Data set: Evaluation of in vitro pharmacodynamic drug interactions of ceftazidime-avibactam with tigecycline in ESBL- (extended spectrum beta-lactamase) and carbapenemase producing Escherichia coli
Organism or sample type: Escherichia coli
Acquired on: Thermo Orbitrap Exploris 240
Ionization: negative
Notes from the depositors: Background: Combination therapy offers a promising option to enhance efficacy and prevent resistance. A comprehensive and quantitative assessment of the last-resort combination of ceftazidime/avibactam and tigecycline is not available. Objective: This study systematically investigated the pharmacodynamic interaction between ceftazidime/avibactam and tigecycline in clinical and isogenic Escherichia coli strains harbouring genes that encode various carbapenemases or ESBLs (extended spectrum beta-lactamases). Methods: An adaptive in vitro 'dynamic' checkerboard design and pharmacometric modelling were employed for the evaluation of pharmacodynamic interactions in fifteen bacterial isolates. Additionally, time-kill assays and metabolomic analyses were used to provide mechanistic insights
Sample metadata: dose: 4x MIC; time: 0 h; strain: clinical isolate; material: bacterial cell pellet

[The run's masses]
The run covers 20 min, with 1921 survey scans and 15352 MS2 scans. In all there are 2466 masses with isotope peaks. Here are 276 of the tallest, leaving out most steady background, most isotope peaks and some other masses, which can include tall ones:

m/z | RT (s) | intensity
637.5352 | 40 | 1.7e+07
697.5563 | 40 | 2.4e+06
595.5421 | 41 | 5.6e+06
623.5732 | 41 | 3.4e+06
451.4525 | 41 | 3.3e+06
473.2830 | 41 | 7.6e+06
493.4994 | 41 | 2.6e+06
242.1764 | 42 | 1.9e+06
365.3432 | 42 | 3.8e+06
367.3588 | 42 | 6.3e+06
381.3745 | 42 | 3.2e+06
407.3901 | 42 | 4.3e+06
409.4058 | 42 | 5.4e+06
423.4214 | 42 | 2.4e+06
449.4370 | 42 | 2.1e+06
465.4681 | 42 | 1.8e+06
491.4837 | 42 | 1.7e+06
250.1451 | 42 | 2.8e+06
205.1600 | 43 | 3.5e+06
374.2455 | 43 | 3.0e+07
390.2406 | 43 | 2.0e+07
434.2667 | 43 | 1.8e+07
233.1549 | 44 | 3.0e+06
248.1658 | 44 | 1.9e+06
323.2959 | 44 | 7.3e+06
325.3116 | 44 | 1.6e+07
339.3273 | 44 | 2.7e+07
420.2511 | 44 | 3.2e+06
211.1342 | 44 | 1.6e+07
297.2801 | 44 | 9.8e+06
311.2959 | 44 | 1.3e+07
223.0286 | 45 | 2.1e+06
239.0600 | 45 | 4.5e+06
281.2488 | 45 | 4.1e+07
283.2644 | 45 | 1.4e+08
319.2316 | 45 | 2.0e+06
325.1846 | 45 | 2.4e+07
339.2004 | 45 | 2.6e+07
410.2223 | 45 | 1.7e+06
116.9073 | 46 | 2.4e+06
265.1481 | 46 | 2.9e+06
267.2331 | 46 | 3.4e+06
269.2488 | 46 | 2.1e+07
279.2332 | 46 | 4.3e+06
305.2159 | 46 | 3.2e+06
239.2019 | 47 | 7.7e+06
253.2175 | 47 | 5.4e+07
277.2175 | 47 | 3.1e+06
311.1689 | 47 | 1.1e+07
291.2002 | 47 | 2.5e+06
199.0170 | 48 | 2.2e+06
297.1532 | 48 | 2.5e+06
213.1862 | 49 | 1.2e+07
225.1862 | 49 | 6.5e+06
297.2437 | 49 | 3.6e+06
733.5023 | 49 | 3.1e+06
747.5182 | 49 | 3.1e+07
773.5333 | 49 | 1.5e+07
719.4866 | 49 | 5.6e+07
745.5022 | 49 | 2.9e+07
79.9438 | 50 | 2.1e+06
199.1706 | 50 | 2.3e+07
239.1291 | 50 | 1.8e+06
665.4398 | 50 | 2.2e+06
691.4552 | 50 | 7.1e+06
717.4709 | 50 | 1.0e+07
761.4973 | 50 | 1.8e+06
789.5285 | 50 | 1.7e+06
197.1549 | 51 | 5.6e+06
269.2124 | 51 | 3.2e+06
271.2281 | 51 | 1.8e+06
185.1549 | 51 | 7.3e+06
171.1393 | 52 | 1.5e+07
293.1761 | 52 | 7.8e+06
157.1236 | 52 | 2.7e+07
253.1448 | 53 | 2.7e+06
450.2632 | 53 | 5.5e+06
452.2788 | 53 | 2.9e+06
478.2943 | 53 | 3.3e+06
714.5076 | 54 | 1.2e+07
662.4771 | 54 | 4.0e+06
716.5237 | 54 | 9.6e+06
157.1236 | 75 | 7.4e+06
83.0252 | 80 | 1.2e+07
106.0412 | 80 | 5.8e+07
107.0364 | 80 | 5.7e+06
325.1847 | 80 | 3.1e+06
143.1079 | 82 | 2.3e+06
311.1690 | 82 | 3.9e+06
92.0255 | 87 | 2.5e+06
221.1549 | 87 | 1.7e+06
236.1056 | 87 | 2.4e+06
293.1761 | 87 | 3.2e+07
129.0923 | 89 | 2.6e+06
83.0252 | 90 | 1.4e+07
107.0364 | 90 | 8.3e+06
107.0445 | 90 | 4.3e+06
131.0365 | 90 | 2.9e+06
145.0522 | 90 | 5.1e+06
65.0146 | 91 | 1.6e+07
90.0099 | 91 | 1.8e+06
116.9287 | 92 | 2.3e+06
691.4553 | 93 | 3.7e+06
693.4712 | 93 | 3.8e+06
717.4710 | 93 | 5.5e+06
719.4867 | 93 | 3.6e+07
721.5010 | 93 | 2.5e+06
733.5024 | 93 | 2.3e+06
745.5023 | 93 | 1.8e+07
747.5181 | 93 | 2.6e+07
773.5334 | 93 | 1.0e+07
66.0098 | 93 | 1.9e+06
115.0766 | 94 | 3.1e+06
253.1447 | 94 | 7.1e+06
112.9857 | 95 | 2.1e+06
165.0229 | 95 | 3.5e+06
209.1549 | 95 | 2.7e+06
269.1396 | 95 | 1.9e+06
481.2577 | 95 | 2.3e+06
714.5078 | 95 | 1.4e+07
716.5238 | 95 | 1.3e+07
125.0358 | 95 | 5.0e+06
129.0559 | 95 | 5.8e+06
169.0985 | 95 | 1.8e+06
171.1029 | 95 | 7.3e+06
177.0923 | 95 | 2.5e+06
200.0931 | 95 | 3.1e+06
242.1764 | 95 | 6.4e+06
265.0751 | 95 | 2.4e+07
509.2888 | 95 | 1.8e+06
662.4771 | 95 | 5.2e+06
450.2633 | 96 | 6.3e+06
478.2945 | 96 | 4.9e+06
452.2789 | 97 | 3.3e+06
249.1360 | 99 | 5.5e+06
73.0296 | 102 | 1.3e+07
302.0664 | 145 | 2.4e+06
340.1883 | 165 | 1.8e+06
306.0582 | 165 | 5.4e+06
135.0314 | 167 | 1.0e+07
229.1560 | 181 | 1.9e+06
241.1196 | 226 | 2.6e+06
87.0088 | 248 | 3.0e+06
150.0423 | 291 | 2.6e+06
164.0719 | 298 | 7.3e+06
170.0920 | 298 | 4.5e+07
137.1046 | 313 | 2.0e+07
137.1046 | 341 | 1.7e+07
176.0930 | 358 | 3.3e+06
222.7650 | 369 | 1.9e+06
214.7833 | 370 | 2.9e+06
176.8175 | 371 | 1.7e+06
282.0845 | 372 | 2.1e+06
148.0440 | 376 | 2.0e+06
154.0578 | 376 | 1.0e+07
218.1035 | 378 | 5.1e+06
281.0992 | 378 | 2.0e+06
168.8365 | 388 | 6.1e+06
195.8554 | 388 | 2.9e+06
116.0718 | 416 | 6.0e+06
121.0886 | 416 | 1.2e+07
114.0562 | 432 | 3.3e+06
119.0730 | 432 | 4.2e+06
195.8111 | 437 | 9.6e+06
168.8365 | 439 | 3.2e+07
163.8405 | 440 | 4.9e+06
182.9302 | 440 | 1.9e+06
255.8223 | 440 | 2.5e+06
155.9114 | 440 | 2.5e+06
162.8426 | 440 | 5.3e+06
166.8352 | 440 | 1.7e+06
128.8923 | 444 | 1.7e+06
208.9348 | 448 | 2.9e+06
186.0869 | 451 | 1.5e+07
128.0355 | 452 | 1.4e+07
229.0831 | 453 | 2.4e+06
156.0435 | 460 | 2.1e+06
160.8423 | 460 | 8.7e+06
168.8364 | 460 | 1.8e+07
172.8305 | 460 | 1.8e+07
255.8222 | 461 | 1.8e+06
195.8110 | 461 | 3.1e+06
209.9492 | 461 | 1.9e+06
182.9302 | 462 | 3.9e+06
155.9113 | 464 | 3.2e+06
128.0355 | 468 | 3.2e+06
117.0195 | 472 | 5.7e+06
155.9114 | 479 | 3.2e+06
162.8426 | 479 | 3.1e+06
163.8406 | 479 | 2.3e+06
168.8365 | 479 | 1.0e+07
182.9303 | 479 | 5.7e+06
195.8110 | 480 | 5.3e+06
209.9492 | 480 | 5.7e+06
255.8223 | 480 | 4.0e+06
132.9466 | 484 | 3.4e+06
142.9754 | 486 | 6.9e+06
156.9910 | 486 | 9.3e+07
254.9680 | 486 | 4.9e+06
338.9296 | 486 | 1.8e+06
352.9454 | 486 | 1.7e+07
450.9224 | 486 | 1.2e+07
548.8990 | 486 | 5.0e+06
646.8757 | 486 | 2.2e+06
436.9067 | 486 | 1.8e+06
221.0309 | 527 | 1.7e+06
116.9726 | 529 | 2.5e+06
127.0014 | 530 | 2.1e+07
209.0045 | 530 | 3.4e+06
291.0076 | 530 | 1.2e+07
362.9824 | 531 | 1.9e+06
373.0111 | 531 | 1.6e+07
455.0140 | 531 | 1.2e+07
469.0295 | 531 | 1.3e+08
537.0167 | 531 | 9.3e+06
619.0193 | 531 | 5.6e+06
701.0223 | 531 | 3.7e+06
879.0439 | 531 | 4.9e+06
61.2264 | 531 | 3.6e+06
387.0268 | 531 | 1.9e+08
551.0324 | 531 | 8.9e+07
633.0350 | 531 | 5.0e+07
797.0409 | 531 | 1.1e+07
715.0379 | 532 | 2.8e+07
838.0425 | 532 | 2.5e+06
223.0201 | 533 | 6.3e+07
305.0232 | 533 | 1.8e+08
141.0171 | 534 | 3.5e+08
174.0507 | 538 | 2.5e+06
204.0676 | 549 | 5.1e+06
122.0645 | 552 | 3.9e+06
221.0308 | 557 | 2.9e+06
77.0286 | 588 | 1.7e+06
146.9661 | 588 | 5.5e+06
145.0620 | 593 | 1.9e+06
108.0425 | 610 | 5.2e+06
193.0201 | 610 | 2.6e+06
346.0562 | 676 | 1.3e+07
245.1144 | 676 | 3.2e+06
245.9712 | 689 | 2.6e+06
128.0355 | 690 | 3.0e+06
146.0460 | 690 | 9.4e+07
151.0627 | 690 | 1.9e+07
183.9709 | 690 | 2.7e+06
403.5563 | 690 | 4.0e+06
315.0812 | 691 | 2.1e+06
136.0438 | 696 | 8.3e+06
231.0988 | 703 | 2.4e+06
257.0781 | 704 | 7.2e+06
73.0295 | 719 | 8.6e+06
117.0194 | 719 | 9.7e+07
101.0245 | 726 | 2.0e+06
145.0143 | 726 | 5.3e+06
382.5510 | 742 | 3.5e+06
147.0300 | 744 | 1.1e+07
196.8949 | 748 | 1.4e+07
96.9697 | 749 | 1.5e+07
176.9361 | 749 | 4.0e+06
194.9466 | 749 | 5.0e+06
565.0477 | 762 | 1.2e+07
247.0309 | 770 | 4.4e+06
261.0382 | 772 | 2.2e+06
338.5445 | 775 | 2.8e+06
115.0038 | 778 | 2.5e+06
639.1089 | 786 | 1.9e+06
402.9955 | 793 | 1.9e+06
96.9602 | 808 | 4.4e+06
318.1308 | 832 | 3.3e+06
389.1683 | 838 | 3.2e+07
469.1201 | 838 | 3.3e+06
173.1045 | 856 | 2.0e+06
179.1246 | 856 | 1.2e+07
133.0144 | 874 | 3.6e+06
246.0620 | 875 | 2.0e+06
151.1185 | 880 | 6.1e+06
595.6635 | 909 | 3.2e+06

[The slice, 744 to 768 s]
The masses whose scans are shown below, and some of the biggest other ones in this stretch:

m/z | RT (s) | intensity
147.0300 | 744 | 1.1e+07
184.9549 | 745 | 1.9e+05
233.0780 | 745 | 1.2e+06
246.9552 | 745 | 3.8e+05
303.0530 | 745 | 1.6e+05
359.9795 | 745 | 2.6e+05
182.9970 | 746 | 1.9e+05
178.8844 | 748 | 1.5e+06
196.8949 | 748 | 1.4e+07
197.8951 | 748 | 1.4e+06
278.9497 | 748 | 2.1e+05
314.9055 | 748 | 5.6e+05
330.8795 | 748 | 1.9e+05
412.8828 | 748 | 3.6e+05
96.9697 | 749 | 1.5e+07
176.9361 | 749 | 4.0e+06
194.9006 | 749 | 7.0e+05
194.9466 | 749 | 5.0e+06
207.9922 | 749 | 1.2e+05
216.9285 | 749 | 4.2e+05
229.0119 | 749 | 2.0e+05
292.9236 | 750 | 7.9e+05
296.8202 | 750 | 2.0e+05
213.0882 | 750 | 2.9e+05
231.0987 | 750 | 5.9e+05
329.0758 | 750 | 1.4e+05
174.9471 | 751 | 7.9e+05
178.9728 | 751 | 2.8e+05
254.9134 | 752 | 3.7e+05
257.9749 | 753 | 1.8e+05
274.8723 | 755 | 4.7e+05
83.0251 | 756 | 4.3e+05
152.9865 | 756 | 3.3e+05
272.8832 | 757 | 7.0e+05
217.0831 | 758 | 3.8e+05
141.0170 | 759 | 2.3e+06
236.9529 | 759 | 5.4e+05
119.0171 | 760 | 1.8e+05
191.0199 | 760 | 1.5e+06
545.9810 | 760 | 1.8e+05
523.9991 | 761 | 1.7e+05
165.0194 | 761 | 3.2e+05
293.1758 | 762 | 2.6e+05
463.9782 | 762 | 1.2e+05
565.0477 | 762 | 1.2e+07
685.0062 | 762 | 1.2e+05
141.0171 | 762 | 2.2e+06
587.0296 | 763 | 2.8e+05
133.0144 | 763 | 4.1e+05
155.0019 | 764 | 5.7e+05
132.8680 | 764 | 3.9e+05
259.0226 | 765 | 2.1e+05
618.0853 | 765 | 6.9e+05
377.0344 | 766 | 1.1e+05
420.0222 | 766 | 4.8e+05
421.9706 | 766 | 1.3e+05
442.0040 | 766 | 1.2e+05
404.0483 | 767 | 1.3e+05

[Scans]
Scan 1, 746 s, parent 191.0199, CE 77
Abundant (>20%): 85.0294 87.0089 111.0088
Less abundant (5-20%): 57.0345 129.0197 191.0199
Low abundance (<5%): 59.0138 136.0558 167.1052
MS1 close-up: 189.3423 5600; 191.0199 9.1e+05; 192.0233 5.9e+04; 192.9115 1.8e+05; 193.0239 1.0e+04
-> Level 2: Citric acid | C6H8O7 | [M-H]- | O=C(O)CC(O)(CC(=O)O)C(=O)O. (Organic acids and derivatives / Carboxylic acids and derivatives)

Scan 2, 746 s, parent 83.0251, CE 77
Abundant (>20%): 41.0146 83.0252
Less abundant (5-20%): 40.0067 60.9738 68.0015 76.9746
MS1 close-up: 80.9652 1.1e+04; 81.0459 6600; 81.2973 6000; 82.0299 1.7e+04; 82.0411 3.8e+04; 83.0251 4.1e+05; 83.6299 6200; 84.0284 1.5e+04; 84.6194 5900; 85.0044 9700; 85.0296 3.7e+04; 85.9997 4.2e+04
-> C3H3N2O-; most likely C3H4N2O as [M-H]-. No structure assigned.
Ranked candidates for C3H4N2O [M-H]-: N-cyanoacetamide, CC(=O)NC#N: 0.43; something else: 0.57

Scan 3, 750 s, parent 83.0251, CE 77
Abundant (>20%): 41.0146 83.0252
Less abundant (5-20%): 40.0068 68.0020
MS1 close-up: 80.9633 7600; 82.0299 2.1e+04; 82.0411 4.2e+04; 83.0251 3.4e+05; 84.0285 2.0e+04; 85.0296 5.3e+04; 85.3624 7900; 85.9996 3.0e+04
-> C3H3N2O-; most likely C3H4N2O as [M-H]-. No structure assigned.
Ranked candidates for C3H4N2O [M-H]-: N-cyanoacetamide, CC(=O)NC#N: 0.43; something else: 0.57

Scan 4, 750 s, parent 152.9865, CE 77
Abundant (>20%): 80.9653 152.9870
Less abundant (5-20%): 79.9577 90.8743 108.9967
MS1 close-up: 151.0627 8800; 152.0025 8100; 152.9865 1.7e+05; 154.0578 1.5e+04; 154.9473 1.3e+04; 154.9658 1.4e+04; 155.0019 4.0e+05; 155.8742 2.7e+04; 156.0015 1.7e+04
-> C3H5O5S-; most likely C3H6O5S as [M-H]-. No structure assigned.
Ranked candidates for C3H6O5S [M-H]-: 3-sulfolactaldehyde, O=CC(O)CS(=O)(=O)O: 0.08; 2-oxopropyl hydrogen sulfate, CC(=O)COS(=O)(=O)O: 0.06; 3-Sulfopropanoic acid, O=C(O)CCS(=O)(=O)O: 0.03; something else: 0.83

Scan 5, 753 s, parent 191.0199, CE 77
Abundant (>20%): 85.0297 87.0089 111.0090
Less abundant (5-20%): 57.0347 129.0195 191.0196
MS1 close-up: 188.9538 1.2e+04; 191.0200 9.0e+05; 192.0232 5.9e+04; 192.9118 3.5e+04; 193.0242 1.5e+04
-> C6H8O7, seen as [M-H]-. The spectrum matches Citric acid, O=C(O)CC(O)(CC(=O)O)C(=O)O (MSI level 2). (Organic acids and derivatives / Carboxylic acids and derivatives)

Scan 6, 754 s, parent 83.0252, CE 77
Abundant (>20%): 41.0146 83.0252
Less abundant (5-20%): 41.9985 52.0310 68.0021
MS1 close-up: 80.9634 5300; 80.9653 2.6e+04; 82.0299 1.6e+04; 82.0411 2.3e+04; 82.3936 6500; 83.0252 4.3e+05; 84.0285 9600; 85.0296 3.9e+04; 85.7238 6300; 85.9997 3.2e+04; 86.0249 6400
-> C3H3N2O-; most likely C3H4N2O as [M-H]-. No structure assigned.
Ranked candidates for C3H4N2O [M-H]-: N-cyanoacetamide, CC(=O)NC#N: 0.37; something else: 0.63

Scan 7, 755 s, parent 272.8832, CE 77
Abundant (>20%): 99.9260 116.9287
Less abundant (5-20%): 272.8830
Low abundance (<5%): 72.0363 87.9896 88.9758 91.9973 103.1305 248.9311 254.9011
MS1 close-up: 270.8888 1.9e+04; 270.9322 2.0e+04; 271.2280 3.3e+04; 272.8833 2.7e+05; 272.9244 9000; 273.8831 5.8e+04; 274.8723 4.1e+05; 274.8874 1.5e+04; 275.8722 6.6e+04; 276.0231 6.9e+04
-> Reads as inorganic or metal-containing ion. This scan alone may not settle the call.

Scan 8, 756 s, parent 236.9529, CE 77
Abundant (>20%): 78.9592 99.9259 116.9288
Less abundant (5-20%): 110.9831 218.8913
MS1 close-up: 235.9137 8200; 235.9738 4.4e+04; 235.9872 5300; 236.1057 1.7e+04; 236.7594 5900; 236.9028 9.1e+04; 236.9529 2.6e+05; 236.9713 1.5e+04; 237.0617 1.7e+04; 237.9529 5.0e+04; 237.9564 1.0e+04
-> Reads as inorganic or metal-containing ion. This scan alone may not settle the call.

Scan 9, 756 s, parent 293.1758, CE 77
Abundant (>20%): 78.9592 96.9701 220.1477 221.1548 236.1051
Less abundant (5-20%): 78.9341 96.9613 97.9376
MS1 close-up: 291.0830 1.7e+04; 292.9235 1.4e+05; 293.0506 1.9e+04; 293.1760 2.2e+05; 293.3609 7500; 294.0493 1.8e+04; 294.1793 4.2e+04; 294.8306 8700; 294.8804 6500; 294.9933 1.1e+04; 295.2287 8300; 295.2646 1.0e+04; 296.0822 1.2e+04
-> C17H25O4-; most likely C17H26O4 as [M-H]-. No structure assigned.
Ranked candidates for C17H26O4 [M-H]-: CC(C)(C)C1=CC(O)(CCC(=O)O)C=C(C(C)(C)C)C1=O: 0.28; ethyl 2,5-ditert-butyl-3,4-dihydroxybenzoate, CCOC(=O)c1cc(C(C)(C)C)c(O)c(O)c1C(C)(C)C: 0.04; CCOC(=O)C1=CC(O)(C(C)(C)C)C(=O)C(C(C)(C)C)=C1: 0.03; something else: 0.65

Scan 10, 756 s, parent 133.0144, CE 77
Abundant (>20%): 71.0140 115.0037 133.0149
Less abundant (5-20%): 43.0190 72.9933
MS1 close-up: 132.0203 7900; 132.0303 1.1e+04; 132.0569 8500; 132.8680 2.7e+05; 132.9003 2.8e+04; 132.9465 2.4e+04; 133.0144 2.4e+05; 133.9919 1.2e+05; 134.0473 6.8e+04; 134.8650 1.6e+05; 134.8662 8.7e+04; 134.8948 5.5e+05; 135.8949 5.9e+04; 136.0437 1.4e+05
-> Fragment formulas: 115.0037 C4H3O4-, 71.0140 C3H3O2-, 43.0190 C2H3O-. Composition C4H5O5-; not identified further.

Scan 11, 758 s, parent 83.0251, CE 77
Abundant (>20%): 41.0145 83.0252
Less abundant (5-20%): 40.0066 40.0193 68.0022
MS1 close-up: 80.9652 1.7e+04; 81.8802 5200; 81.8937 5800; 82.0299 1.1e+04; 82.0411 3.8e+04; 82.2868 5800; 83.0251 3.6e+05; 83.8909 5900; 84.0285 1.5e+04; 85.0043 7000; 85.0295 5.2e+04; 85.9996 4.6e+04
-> C3H3N2O-; most likely C3H4N2O as [M-H]-. No structure assigned.
Ranked candidates for C3H4N2O [M-H]-: N-cyanoacetamide, CC(=O)NC#N: 0.43; something else: 0.57

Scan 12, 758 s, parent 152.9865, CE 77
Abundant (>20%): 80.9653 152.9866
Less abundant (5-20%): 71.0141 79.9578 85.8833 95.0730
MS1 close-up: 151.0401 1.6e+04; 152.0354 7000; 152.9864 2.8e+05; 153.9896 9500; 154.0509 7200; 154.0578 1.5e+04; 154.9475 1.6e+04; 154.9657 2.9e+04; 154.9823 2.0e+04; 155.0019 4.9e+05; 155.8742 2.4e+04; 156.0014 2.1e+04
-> Fragments: 80.9653 HO3S-, 71.0141 C3H3O2-. Tentatively 3-Sulfopropanoic acid, O=C(O)CCS(=O)(=O)O (C3H6O5S, [M-H]-). Class: Organic sulfonic acids and derivatives.
Ranked candidates for C3H6O5S [M-H]-: 3-Sulfopropanoic acid, O=C(O)CCS(=O)(=O)O: 0.58; 3-hydroxy-2-oxopropane-1-sulfonic acid, O=C(CO)CS(=O)(=O)O: 0.05; something else: 0.37

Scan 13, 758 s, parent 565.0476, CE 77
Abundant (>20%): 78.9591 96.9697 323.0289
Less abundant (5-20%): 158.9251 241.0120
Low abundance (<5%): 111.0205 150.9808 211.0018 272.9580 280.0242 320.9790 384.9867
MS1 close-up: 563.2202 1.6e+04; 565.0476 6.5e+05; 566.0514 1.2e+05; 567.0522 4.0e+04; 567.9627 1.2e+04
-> Neutral formula C15H24N2O17P2 ([M-H]-); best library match Uridine diphosphate glucose, SMILES O=c1ccn(C2OC(COP(=O)(O)OP(=O)(O)OC3OC(CO)C(O)C(O)C3O)C(O)C2O)c(=O)[nH]1. A positional isomer or stereoisomer could give the same spectrum. Compound class: Nucleosides, nucleotides, and analogues / Pyrimidine nucleotides.

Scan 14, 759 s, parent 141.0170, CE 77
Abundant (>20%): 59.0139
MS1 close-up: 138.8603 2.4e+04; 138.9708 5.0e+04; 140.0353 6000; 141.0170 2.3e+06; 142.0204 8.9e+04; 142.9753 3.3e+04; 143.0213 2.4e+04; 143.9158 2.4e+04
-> Composition C4H6NaO4-; not identified further. This ion alone may not settle the call.

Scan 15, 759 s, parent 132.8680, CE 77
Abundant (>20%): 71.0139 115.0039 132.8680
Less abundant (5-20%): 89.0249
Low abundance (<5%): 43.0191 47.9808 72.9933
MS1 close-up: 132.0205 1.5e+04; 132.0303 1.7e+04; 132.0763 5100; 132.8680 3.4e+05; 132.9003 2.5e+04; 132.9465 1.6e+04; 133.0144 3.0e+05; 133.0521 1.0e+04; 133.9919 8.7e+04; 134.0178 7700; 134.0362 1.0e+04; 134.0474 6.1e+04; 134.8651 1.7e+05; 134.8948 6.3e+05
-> No confident formula. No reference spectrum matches. The spectrum may be mixed.

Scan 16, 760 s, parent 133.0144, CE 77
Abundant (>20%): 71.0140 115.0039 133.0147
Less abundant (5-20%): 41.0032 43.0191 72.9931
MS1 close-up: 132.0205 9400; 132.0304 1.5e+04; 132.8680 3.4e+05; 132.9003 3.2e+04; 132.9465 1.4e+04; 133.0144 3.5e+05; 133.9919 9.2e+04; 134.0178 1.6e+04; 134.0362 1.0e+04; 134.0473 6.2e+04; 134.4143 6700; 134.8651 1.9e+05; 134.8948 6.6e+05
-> Fragment formulas: 115.0039 C4H3O4-, 71.0140 C3H3O2-. Level 2: Malic acid | C4H6O5 | [M-H]- | O=C(O)CC(O)C(=O)O. (Organic acids and derivatives > Hydroxy acids and derivatives)

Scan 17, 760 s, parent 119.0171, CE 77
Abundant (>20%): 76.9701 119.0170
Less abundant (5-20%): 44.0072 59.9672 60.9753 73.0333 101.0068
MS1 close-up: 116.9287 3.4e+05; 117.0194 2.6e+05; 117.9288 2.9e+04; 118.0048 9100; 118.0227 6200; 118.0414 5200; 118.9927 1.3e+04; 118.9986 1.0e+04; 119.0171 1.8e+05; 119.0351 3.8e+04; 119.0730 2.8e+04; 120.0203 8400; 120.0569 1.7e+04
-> Mass differences fit H2O to 101.0068, C3H6 to 76.9701. Ion formula probably C4H7O2S-. Class: Sulfonyls.

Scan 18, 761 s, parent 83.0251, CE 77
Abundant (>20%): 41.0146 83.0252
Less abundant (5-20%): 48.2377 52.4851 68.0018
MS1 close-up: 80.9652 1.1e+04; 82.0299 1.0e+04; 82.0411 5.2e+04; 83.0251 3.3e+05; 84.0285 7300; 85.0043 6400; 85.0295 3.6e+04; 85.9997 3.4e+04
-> Mass differences fit C2H2O to 41.0146. C3H3N2O-; most likely C3H4N2O as [M-H]-. No structure assigned.
Ranked candidates for C3H4N2O [M-H]-: N-cyanoacetamide, CC(=O)NC#N: 0.43; something else: 0.57

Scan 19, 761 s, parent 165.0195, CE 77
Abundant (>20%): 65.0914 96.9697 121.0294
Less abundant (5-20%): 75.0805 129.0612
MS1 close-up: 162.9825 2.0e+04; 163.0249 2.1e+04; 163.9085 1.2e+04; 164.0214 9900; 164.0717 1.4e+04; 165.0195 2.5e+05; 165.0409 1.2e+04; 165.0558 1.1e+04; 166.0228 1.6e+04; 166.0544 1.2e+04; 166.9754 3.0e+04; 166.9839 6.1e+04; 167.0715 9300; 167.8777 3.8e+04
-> C8H5O4-; most likely C8H6O4 as [M-H]-. No structure assigned.
Ranked candidates for C8H6O4 [M-H]-: Terephthalic acid, O=C(O)c1ccc(C(=O)O)cc1: 0.36; something else: 0.64

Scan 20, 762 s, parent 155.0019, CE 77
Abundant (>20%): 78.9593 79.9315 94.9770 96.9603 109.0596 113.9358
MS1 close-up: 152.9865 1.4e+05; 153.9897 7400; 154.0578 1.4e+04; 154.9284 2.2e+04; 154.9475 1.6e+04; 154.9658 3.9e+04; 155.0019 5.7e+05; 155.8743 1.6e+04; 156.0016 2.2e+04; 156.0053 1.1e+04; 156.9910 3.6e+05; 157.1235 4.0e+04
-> Ion formula probably C3H7O5S-. Some main peaks are unassigned, so the spectrum may be mixed.

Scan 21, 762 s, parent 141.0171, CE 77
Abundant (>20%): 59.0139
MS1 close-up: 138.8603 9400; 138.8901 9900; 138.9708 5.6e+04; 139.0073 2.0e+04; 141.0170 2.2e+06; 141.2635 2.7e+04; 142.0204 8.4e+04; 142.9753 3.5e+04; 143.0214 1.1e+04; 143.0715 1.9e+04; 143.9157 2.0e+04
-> Ion formula probably C4H6NaO4-. This ion alone may not settle the call.

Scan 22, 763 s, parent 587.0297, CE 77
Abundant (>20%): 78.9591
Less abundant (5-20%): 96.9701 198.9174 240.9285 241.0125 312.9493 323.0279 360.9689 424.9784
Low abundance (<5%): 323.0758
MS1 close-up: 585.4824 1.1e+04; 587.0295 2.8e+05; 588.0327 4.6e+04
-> Elutes with scan 13, and together they fit one molecule, C15H24N2O17P2, as [M-H]- there and [M+Na-2H]- here. [M+Na-2H]- of C15H24N2O17P2; probably Uridine diphosphate glucose, O=c1nc(O)ccn1C1OC(COP(=O)(O)OP(=O)(O)OC2OC(CO)C(O)C(O)C2O)C(O)C1O or a near isomer. Class: Pyrimidine nucleotides. This ion alone may not settle the call.

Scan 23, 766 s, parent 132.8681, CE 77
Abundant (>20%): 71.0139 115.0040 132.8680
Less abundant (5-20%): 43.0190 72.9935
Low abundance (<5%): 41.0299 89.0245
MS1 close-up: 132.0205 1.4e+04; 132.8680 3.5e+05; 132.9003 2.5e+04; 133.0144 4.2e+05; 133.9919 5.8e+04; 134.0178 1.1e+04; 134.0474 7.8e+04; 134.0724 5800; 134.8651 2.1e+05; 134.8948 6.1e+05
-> No confident formula. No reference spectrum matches. The spectrum may be mixed.

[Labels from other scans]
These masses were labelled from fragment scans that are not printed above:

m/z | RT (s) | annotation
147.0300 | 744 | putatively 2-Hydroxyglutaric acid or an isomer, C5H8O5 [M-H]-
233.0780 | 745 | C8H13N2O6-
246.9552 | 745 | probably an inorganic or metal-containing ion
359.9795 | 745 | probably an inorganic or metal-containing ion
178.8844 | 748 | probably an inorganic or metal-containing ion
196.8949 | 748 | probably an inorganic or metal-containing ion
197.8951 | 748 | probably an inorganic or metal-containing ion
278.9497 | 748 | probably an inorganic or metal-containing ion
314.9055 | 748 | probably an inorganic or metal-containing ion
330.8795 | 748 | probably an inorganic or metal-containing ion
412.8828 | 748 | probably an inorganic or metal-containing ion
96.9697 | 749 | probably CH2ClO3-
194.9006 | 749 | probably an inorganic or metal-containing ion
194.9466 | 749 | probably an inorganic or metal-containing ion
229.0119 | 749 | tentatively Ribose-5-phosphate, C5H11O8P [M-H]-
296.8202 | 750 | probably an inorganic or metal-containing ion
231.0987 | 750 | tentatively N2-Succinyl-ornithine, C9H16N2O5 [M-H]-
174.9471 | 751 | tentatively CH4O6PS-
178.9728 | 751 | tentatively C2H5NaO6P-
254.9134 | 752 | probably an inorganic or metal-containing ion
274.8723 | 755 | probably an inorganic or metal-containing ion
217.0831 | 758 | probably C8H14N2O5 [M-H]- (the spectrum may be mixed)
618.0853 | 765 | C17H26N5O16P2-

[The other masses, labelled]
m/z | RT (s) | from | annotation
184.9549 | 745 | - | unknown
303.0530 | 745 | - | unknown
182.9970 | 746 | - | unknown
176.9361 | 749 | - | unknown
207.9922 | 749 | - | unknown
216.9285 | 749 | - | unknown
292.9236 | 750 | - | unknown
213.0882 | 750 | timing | probably [M-H-H2O]- of the molecule that gives 231.0987 (tentatively N2-Succinyl-ornithine)
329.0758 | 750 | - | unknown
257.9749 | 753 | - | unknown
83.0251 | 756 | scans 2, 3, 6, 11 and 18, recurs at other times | probably C3H4N2O [M-H]- (perhaps background, or a peak's tail)
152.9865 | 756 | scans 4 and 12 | tentatively 3-Sulfopropanoic acid, C3H6O5S [M-H]-
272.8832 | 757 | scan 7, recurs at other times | probably an inorganic or metal-containing ion (perhaps background, or a peak's tail)
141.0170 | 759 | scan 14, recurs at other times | probably C4H6NaO4- (perhaps background, or a peak's tail)
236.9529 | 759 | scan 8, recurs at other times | probably an inorganic or metal-containing ion (perhaps background, or a peak's tail)
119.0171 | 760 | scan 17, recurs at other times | tentatively C4H7O2S- (perhaps background, or a peak's tail)
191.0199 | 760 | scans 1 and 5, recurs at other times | putatively Citric acid, C6H8O7 [M-H]- (perhaps background, or a peak's tail)
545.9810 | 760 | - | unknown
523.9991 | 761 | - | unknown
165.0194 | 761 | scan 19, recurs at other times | probably C8H6O4 [M-H]- (perhaps background, or a peak's tail)
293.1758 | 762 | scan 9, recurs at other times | probably C17H26O4 [M-H]- (perhaps background, or a peak's tail)
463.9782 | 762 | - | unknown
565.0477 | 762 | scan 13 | putatively Uridine diphosphate glucose or an isomer, C15H24N2O17P2 [M-H]-
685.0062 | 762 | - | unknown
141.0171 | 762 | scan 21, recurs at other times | tentatively C4H6NaO4- (perhaps background, or a peak's tail)
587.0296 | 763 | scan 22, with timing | probably [M+Na-2H]- of the molecule that gives 565.0477 (putatively Uridine diphosphate glucose or an isomer)
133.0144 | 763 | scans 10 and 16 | putatively Malic acid, C4H6O5 [M-H]-
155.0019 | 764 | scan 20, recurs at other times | tentatively C3H7O5S- (the spectrum may be mixed) (perhaps background, or a peak's tail)
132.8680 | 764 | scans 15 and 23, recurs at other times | unknown (perhaps background, or a peak's tail)
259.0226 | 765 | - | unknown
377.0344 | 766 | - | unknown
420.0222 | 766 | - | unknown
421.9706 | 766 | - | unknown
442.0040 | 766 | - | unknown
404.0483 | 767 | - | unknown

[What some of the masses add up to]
- At 750 s, 2 masses probably come from one molecule, tentatively N2-Succinyl-ornithine (C9H16N2O5): 231.0987 [M-H]- and 213.0882 [M-H-H2O]-.
- At 762 s, 2 masses probably come from one molecule, putatively Uridine diphosphate glucose or an isomer (C15H24N2O17P2): 565.0477 [M-H]- and 587.0296 [M+Na-2H]-.